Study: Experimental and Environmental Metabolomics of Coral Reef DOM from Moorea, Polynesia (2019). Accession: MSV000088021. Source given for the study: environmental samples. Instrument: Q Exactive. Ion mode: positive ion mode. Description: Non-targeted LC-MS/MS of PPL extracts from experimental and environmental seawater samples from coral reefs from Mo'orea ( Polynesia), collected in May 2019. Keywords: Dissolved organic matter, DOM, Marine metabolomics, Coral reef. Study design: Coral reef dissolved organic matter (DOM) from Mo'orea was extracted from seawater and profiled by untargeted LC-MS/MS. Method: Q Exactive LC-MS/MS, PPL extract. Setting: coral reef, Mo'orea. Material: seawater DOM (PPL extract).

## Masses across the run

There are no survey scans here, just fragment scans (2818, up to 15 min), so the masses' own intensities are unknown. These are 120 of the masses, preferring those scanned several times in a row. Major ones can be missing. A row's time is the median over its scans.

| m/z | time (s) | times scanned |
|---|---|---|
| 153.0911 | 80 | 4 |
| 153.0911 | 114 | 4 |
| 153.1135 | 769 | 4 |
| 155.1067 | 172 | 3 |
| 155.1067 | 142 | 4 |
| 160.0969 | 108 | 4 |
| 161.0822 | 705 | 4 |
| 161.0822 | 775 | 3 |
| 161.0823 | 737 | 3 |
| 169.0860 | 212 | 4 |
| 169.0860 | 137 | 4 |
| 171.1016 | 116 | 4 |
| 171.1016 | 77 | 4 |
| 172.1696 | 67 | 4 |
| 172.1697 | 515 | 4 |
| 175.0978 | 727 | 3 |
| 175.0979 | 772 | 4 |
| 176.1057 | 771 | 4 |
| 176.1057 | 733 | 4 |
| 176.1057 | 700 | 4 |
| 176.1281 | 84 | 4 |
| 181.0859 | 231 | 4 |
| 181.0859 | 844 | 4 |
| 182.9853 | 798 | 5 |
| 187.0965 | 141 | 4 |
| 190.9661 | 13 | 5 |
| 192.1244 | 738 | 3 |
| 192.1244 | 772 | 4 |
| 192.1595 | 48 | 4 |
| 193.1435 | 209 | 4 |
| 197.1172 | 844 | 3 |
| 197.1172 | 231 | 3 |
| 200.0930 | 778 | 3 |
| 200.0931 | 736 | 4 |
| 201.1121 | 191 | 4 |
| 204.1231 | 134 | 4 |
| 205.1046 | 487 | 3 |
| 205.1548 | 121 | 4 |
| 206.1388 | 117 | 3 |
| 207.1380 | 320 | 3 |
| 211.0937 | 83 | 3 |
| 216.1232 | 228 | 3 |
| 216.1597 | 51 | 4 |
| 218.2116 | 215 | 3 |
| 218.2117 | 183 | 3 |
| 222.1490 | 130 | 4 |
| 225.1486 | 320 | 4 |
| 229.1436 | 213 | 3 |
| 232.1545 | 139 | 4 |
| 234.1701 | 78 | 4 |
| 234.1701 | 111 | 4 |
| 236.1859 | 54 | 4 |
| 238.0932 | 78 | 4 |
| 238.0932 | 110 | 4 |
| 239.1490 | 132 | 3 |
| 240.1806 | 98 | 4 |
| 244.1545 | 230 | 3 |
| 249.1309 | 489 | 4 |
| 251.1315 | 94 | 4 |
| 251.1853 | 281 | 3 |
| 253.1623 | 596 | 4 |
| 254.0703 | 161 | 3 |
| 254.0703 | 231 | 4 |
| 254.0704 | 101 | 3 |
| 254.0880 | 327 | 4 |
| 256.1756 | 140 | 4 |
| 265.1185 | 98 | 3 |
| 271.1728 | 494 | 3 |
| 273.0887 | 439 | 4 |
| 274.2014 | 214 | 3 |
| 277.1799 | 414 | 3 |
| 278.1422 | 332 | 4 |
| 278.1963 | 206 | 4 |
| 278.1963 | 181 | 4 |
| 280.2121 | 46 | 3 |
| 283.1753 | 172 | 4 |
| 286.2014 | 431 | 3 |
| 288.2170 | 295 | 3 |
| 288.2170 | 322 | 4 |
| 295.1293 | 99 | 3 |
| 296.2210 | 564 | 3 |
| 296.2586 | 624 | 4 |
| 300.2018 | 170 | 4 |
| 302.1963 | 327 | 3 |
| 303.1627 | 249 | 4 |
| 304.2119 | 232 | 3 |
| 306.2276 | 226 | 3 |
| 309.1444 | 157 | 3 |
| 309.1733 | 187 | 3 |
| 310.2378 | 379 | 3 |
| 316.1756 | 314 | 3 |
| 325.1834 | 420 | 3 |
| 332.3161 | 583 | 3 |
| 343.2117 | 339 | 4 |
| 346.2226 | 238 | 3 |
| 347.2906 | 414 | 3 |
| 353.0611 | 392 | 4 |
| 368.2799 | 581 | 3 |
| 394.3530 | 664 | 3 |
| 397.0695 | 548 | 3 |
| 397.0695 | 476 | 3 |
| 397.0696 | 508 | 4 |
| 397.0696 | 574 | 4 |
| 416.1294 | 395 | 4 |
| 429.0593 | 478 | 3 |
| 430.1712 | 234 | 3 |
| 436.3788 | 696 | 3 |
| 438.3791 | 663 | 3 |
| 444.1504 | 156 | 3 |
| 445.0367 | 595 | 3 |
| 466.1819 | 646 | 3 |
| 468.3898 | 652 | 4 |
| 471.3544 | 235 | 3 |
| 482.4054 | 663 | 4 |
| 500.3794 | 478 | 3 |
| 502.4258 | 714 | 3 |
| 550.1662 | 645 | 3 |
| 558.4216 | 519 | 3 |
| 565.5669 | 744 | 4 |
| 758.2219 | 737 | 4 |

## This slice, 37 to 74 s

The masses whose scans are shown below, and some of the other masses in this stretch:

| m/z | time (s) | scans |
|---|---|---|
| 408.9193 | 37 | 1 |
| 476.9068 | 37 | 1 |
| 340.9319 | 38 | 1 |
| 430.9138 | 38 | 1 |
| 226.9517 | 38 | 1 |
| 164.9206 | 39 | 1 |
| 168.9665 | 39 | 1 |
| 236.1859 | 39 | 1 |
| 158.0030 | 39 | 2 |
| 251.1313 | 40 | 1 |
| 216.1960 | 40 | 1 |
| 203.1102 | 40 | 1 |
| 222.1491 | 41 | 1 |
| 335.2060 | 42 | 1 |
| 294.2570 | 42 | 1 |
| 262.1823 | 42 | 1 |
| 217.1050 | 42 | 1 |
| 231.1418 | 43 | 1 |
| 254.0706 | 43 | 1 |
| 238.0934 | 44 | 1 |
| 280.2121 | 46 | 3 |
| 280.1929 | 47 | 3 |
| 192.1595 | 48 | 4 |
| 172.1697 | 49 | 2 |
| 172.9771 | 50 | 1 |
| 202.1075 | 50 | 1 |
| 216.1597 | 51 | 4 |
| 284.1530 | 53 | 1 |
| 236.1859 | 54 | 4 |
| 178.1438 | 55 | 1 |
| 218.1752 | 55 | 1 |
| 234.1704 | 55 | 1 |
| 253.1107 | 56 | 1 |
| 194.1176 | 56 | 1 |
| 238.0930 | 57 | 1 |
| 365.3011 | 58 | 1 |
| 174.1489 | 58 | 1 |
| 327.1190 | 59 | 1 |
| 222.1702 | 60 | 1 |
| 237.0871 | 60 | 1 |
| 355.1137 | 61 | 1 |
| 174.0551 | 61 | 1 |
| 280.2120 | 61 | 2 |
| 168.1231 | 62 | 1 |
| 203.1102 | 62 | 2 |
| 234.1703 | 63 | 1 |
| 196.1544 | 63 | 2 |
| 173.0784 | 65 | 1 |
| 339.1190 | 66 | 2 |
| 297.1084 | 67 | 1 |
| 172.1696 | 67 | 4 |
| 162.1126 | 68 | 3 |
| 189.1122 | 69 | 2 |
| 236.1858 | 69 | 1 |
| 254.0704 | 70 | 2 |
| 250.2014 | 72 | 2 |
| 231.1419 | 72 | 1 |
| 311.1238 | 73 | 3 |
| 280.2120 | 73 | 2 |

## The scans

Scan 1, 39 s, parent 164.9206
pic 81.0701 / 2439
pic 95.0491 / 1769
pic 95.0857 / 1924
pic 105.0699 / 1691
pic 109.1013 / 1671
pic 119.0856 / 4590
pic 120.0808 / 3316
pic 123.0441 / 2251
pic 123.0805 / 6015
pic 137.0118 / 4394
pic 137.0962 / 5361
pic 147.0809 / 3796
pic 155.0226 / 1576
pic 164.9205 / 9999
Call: No formula scored well. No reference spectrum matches.

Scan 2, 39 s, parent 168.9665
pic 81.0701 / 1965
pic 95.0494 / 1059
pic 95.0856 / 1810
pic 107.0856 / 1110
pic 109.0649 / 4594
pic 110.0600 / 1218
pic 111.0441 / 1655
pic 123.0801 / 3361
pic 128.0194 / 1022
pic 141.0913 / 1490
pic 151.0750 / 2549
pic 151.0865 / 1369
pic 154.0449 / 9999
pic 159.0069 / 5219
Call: No formula scored well. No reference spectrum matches.

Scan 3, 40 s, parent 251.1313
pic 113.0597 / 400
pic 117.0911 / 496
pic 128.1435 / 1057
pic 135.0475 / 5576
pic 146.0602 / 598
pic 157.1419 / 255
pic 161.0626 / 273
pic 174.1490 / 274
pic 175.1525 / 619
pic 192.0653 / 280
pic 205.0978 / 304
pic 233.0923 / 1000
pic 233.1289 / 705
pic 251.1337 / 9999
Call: Fragments with one fitting formula: 117.0911 C6H13O2+. No formula scored well. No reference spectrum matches.

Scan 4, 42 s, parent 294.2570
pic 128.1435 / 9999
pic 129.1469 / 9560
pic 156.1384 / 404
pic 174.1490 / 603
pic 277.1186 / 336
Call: No formula scored well. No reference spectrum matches.

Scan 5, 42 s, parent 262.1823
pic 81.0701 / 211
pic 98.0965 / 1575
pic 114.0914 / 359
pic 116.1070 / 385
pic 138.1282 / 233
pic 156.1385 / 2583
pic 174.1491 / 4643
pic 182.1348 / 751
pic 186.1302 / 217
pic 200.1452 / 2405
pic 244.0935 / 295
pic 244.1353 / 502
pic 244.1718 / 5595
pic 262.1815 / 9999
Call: Precursor loses H2O to 244.1718. Fragments with one fitting formula: 174.1491 C9H20NO2+, 156.1385 C9H18NO+, 116.1070 C6H14NO+, 114.0914 C6H12NO+, 98.0965 C6H12N+. No formula scored well. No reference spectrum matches.

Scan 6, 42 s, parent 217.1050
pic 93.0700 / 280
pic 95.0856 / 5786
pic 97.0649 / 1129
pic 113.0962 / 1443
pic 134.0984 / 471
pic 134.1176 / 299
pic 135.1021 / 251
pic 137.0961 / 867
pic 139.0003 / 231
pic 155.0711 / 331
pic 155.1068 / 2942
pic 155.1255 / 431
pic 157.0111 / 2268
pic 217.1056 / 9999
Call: No formula scored well. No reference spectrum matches.

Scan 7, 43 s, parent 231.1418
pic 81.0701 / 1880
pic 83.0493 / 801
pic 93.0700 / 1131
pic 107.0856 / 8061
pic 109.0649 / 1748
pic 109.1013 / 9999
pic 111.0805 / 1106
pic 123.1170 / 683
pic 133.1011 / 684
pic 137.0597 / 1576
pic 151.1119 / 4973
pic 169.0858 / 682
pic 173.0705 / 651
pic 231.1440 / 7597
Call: Candidate ion formulas, none certain: C12H23O2S+ 0.62. If C12H23O2S+: fragments: 151.1119 C10H15O+, 133.1011 C10H13+, 123.1170 C9H15+, 111.0805 C7H11O+, 109.1013 C8H13+, 109.0649 C7H9O+, 107.0856 C8H11+, 93.0700 C7H9+, 83.0493 C5H7O+, 81.0701 C6H9+. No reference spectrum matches.

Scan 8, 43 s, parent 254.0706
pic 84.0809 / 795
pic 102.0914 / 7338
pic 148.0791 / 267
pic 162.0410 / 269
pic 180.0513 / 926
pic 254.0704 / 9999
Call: Precursor ion composition C9H12N5O2S+; no structure assigned.
Peak formulas, by exact mass:
- 84.0809 C5H10N+
- 180.0513 C6H6N5O2+ (C3H6S lost)
- 254.0704 C9H12N5O2S+ precursor

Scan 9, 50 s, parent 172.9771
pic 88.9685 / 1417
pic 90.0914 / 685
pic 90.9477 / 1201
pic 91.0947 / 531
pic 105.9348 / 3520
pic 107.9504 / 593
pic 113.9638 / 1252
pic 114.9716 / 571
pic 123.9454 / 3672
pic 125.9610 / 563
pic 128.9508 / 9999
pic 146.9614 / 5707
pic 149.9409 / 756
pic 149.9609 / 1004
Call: Reads as inorganic or metal-containing ion. Estimated probability 0.80.

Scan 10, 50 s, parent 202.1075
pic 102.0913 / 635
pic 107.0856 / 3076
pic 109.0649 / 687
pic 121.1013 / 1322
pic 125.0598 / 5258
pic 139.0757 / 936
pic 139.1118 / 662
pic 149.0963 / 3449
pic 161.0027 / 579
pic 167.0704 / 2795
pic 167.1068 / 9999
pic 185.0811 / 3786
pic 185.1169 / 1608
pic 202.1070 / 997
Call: Ion formula probably C9H16NO4+.

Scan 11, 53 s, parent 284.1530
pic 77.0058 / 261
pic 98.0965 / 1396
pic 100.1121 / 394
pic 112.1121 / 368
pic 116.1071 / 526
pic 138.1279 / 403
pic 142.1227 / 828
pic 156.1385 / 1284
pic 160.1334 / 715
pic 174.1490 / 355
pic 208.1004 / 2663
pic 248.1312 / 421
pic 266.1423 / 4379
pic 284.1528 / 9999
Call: Ion formula probably C11H26NO5S+. Estimated probability 0.88.
Peak formulas, by exact mass:
- 77.0058 C2H5OS+
- 98.0965 C6H12N+
- 100.1121 C6H14N+
- 112.1121 C7H14N+
- 116.1071 C6H14NO+
- 138.1279 C9H16N+
- 142.1227 C8H16NO+
- 156.1385 C9H18NO+
- 160.1334 C8H18NO2+
- 174.1490 C9H20NO2+
- 208.1004 C8H18NO3S+ (C3H8O2 lost)
- 248.1312 C11H22NO3S+ (2 H2O lost)
- 266.1423 C11H24NO4S+ (H2O lost)
- 284.1528 C11H26NO5S+ precursor

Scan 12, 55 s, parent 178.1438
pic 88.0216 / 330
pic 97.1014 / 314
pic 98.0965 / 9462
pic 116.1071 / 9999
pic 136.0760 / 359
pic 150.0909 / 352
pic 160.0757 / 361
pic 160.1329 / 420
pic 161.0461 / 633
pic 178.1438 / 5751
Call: The ion is C8H20NO3+. Estimated probability 1.00.
Peak formulas, by exact mass:
- 98.0965 C6H12N+
- 116.1071 C6H14NO+ (C2H6O2 lost)
- 160.1329 C8H18NO2+ (H2O lost)
- 178.1438 C8H20NO3+ precursor

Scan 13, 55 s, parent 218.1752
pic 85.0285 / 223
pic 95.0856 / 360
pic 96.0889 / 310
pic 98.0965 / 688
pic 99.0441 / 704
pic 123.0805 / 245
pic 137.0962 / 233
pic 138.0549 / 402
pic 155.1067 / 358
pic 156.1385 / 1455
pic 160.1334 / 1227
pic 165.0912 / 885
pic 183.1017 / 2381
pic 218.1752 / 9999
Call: Likely formula C11H23NO3 ([M+H]+, ion C11H24NO3+). Estimated probability 0.84.
Peak formulas, by exact mass:
- 85.0285 C4H5O2+
- 95.0856 C7H11+
- 98.0965 C6H12N+
- 99.0441 C5H7O2+
- 137.0962 C9H13O+
- 155.1067 C9H15O2+
- 156.1385 C9H18NO+ (C2H6O2 lost)
- 160.1334 C8H18NO2+ (C3H6O lost)
- 218.1752 C11H24NO3+ precursor

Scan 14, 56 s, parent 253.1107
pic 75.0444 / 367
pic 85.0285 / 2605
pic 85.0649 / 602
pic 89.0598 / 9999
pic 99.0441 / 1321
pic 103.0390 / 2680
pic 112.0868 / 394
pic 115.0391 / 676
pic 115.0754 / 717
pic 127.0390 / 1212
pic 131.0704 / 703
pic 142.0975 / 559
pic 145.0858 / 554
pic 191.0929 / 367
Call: Fragments with one fitting formula: 145.0858 C7H13O3+, 142.0975 C6H12N3O+, 131.0704 C6H11O3+, 115.0754 C6H11O2+, 103.0390 C4H7O3+, 89.0598 C4H9O2+, 85.0649 C5H9O+. Candidate ion formulas, none certain: C10H21O5S+ 0.24. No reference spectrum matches.

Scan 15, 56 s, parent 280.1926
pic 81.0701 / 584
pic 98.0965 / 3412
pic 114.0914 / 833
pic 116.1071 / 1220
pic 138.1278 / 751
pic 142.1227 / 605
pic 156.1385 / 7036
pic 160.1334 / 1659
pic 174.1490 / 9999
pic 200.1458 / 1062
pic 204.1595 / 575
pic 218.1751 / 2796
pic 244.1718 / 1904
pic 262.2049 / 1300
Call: Precursor loses 2 H2O to 244.1718. Fragments with one fitting formula: 174.1490 C9H20NO2+, 160.1334 C8H18NO2+, 156.1385 C9H18NO+, 142.1227 C8H16NO+, 138.1278 C9H16N+, 116.1071 C6H14NO+, 114.0914 C6H12NO+, 98.0965 C6H12N+, 81.0701 C6H9+. No formula scored well. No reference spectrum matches.

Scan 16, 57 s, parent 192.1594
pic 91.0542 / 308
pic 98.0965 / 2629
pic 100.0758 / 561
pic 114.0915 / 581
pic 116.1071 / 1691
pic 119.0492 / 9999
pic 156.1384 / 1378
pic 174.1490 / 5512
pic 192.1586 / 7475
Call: Likely Triisopropanolamine, CC(O)CN(CC(C)O)CC(C)O (C9H21NO3, [M+H]+). Estimated probability 0.71. Likely class: Organonitrogen compounds.
Peak formulas, by exact mass:
- 98.0965 C6H12N+
- 100.0758 C5H10NO+
- 114.0915 C6H12NO+
- 116.1071 C6H14NO+ (C3H8O2 lost)
- 156.1384 C9H18NO+ (2 H2O lost)
- 174.1490 C9H20NO2+ (H2O lost)
- 192.1586 C9H22NO3+ precursor
Possible structures for C9H21NO3 [M+H]+ (probability):
- Triisopropanolamine, CC(O)CN(CC(C)O)CC(C)O 0.71
- none of these 0.29

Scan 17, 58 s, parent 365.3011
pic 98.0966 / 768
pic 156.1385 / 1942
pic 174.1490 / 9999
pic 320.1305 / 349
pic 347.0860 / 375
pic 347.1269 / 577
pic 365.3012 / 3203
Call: Likely formula C18H40N2O5 ([M+H]+, ion C18H41N2O5+). Estimated probability 0.95.
Peak formulas, by exact mass:
- 98.0966 C6H12N+
- 156.1385 C9H18NO+
- 174.1490 C9H20NO2+
- 365.3012 C18H41N2O5+ precursor
Possible structures for C18H40N2O5 [M+H]+ (probability):
- CC(O)CN(CC(C)O)CC(C)OC(C)CN(CC(C)O)CC(C)O 0.42
- CC(O)CN(CC(C)O)C(C)COCC(C)N(CC(C)O)CC(C)O (in silico) 0.08
- none of these 0.50

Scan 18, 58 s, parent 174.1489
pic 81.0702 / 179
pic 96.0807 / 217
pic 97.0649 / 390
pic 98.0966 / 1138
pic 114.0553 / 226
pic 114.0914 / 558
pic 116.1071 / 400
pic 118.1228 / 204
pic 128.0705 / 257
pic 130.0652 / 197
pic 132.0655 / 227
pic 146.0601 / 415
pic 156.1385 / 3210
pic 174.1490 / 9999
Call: The ion is C9H20NO2+. Estimated probability 1.00.
Peak formulas, by exact mass:
- 81.0702 C6H9+
- 96.0807 C6H10N+
- 97.0649 C6H9O+
- 98.0966 C6H12N+ (C3H8O2 lost)
- 114.0914 C6H12NO+ (C3H8O lost)
- 116.1071 C6H14NO+ (C3H6O lost)
- 118.1228 C6H16NO+ (C3H4O lost)
- 156.1385 C9H18NO+ (H2O lost)
- 174.1490 C9H20NO2+ precursor

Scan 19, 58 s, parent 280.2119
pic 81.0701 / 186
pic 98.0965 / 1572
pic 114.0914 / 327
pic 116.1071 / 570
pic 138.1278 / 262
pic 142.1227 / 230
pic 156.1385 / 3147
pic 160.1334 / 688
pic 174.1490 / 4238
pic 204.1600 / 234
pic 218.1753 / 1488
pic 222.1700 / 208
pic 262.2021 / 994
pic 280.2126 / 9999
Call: The ion is C13H30NO5+. Estimated probability 0.99.
Peak formulas, by exact mass:
- 81.0701 C6H9+
- 98.0965 C6H12N+
- 114.0914 C6H12NO+
- 116.1071 C6H14NO+
- 138.1278 C9H16N+
- 142.1227 C8H16NO+
- 160.1334 C8H18NO2+
- 174.1490 C9H20NO2+
- 204.1600 C10H22NO3+ (C3H8O2 lost)
- 218.1753 C11H24NO3+ (C2H6O2 lost)
- 222.1700 C10H24NO4+ (C3H6O lost)
- 262.2021 C13H28NO4+ (H2O lost)
- 280.2126 C13H30NO5+ precursor

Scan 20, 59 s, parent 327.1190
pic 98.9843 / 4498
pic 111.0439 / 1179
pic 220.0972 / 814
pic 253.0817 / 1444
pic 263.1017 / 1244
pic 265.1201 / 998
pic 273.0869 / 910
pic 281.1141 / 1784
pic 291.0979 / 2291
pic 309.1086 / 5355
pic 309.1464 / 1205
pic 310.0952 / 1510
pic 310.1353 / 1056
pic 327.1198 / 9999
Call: The ion is C14H19N2O7+. Estimated probability 0.92.
Peak formulas, by exact mass:
- 111.0439 C6H7O2+
- 220.0972 C12H14NO3+
- 253.0817 C11H13N2O5+ (C3H6O2 lost)
- 273.0869 C14H13N2O4+ (3 H2O lost)
- 281.1141 C13H17N2O5+ (CH2O2 lost)
- 291.0979 C14H15N2O5+ (2 H2O lost)
- 309.1086 C14H17N2O6+ (H2O lost)
- 327.1198 C14H19N2O7+ precursor

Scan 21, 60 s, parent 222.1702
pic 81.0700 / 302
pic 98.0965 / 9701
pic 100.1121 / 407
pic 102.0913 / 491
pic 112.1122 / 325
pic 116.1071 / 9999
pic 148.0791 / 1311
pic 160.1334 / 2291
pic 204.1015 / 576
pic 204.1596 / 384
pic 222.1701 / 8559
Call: The ion is C10H24NO4+. Estimated probability 1.00.
Peak formulas, by exact mass:
- 98.0965 C6H12N+
- 100.1121 C6H14N+
- 102.0913 C5H12NO+
- 116.1071 C6H14NO+
- 160.1334 C8H18NO2+ (C2H6O2 lost)
- 222.1701 C10H24NO4+ precursor

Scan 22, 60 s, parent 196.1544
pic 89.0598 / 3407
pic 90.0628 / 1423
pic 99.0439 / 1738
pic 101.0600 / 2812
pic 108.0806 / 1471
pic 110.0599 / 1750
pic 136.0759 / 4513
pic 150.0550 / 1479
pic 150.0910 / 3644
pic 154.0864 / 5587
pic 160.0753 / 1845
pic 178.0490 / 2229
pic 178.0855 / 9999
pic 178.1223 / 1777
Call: Ion formula probably C8H22NO4+. A better scan would help confirm this.

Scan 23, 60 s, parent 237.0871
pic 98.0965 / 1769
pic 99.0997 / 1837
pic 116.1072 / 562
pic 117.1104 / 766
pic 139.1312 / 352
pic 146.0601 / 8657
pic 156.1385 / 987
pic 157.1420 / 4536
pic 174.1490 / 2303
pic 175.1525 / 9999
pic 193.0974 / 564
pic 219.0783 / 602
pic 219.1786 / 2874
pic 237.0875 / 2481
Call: The ion is C11H13N2O4+. A better scan would help confirm this.

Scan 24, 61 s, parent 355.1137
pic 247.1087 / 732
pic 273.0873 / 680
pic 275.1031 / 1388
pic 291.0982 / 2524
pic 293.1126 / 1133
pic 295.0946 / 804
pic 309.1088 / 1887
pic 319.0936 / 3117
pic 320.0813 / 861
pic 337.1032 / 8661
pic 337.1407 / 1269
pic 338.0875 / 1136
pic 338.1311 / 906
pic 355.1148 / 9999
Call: Likely formula C15H18N2O8 ([M+H]+, ion C15H19N2O8+). Estimated probability 0.86.
Peak formulas, by exact mass:
- 247.1087 C13H15N2O3+
- 273.0873 C14H13N2O4+
- 275.1031 C14H15N2O4+ (CH4O4 lost)
- 291.0982 C14H15N2O5+ (CH2O2 + H2O lost)
- 293.1126 C14H17N2O5+ (CH2O3 lost)
- 309.1088 C14H17N2O6+ (CH2O2 lost)
- 319.0936 C15H15N2O6+ (2 H2O lost)
- 337.1032 C15H17N2O7+ (H2O lost)
- 338.0875 C15H16NO8+ (NH3 lost)
- 355.1148 C15H19N2O8+ precursor

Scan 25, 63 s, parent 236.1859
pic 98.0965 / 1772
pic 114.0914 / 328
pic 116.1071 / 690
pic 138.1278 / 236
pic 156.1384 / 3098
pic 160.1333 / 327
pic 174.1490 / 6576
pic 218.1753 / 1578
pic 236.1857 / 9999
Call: Likely formula C11H25NO4 ([M+H]+, ion C11H26NO4+). Estimated probability 0.99.
Peak formulas, by exact mass:
- 98.0965 C6H12N+
- 114.0914 C6H12NO+
- 116.1071 C6H14NO+
- 156.1384 C9H18NO+
- 160.1333 C8H18NO2+ (C3H8O2 lost)
- 174.1490 C9H20NO2+ (C2H6O2 lost)
- 218.1753 C11H24NO3+ (H2O lost)
- 236.1857 C11H26NO4+ precursor
Possible structures for C11H25NO4 [M+H]+ (probability):
- CC(O)CN(CC(C)O)CC(C)OCCO 0.38
- none of these 0.62

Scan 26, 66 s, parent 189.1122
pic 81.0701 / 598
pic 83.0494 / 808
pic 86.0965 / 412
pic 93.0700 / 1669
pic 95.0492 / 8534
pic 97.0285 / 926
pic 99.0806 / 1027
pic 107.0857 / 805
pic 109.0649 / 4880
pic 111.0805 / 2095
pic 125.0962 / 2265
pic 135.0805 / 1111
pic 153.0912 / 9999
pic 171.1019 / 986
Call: Likely formula C9H16O4 ([M+H]+, ion C9H17O4+). Estimated probability 0.87.
Peak formulas, by exact mass:
- 81.0701 C6H9+
- 83.0494 C5H7O+
- 93.0700 C7H9+
- 95.0492 C6H7O+
- 97.0285 C5H5O2+
- 99.0806 C6H11O+ (C3H6O3 lost)
- 107.0857 C8H11+
- 109.0649 C7H9O+
- 111.0805 C7H11O+ (C2H6O3 lost)
- 125.0962 C8H13O+ (CH2O2 + H2O lost)
- 135.0805 C9H11O+ (3 H2O lost)
- 153.0912 C9H13O2+ (2 H2O lost)
- 171.1019 C9H15O3+ (H2O lost)

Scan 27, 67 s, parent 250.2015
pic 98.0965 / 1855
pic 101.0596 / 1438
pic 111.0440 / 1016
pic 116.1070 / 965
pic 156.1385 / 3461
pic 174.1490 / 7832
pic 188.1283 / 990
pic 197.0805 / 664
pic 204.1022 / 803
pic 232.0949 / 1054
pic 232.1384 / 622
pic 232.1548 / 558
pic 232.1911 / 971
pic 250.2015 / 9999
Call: The ion is C12H28NO4+. Estimated probability 1.00.
Peak formulas, by exact mass:
- 98.0965 C6H12N+
- 101.0596 C5H9O2+
- 111.0440 C6H7O2+
- 116.1070 C6H14NO+
- 156.1385 C9H18NO+
- 174.1490 C9H20NO2+ (C3H8O2 lost)
- 188.1283 C9H18NO3+
- 232.1911 C12H26NO3+ (H2O lost)
- 250.2015 C12H28NO4+ precursor

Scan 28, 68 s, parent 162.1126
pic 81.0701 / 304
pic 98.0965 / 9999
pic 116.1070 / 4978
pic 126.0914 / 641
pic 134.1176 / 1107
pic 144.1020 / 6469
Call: The ion is C7H16NO3+. Estimated probability 1.00. Likely class: Carboxylic acids and derivatives.
Peak formulas, by exact mass:
- 98.0965 C6H12N+ (CH2O2 + H2O lost)
- 116.1070 C6H14NO+ (CH2O2 lost)
- 126.0914 C7H12NO+ (2 H2O lost)
- 134.1176 C6H16NO2+ (CO lost)
- 144.1020 C7H14NO2+ (H2O lost)

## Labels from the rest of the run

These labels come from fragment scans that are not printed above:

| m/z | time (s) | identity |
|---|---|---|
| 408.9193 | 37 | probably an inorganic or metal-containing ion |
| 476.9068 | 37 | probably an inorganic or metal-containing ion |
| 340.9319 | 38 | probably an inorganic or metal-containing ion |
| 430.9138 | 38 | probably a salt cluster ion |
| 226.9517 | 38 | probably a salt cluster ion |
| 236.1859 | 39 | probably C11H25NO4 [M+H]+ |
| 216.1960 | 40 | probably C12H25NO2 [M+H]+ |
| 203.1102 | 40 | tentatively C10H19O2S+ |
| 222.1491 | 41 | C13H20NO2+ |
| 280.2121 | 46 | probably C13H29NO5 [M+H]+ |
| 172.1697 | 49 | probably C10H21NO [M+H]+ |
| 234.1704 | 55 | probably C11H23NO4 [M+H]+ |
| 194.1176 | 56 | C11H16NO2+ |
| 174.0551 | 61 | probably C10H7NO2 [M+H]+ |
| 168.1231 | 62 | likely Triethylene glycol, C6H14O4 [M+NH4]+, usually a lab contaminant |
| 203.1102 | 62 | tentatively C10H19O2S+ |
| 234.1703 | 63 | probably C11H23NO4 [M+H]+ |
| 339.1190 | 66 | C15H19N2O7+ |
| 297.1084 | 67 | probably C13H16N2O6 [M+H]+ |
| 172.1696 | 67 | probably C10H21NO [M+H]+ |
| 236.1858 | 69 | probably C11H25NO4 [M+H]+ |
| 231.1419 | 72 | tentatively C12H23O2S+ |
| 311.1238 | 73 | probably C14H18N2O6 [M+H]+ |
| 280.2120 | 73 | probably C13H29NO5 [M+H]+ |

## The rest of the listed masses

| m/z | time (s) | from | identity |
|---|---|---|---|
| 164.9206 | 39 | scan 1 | unlabelled |
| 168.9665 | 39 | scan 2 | unlabelled |
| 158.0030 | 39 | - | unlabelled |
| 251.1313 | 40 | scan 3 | unlabelled |
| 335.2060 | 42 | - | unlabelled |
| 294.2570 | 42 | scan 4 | unlabelled |
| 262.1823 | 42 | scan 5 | unlabelled |
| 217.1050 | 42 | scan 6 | unlabelled |
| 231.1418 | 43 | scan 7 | unlabelled |
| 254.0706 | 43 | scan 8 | C9H12N5O2S+ |
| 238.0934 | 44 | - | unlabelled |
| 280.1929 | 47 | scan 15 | unlabelled |
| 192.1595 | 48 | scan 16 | likely Triisopropanolamine, C9H21NO3 [M+H]+, usually a lab contaminant |
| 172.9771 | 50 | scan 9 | probably an inorganic or metal-containing ion |
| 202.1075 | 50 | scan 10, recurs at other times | tentatively C9H16NO4+ (perhaps background, or a peak's tail) |
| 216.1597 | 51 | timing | probably [M+H-H2O]+ of the molecule that gives 234.1704 (C11H23NO4) |
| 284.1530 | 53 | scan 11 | tentatively C11H26NO5S+ |
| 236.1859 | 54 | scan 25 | probably C11H25NO4 [M+H]+ |
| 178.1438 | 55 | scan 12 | C8H20NO3+ |
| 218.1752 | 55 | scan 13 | probably C11H23NO3 [M+H]+ |
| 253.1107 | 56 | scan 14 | unlabelled |
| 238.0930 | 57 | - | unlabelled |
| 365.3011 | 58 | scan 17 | probably C18H40N2O5 [M+H]+ |
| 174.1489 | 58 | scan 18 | C9H20NO2+ |
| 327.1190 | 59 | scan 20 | C14H19N2O7+ |
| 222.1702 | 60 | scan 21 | C10H24NO4+ |
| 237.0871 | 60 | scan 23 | probably C11H13N2O4+ |
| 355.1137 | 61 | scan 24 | probably C15H18N2O8 [M+H]+ |
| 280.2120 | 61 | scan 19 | C13H30NO5+ |
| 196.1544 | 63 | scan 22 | tentatively C8H22NO4+ |
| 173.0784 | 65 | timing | probably [M+Na]+ of the molecule that gives 168.1231 (likely Triethylene glycol), usually a lab contaminant |
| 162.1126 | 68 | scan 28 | C7H16NO3+ |
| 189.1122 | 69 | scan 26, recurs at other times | probably C9H16O4 [M+H]+ (perhaps background, or a peak's tail) |
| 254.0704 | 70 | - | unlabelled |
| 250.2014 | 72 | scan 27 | C12H28NO4+ |

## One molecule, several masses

- At 55 s, 2 masses probably come from one molecule, C11H23NO4: 234.1704 [M+H]+ and 216.1597 [M+H-H2O]+.
- At 62 s, 2 masses probably come from one molecule, likely Triethylene glycol (C6H14O4), usually a lab contaminant: 168.1231 [M+NH4]+ and 173.0784 [M+Na]+.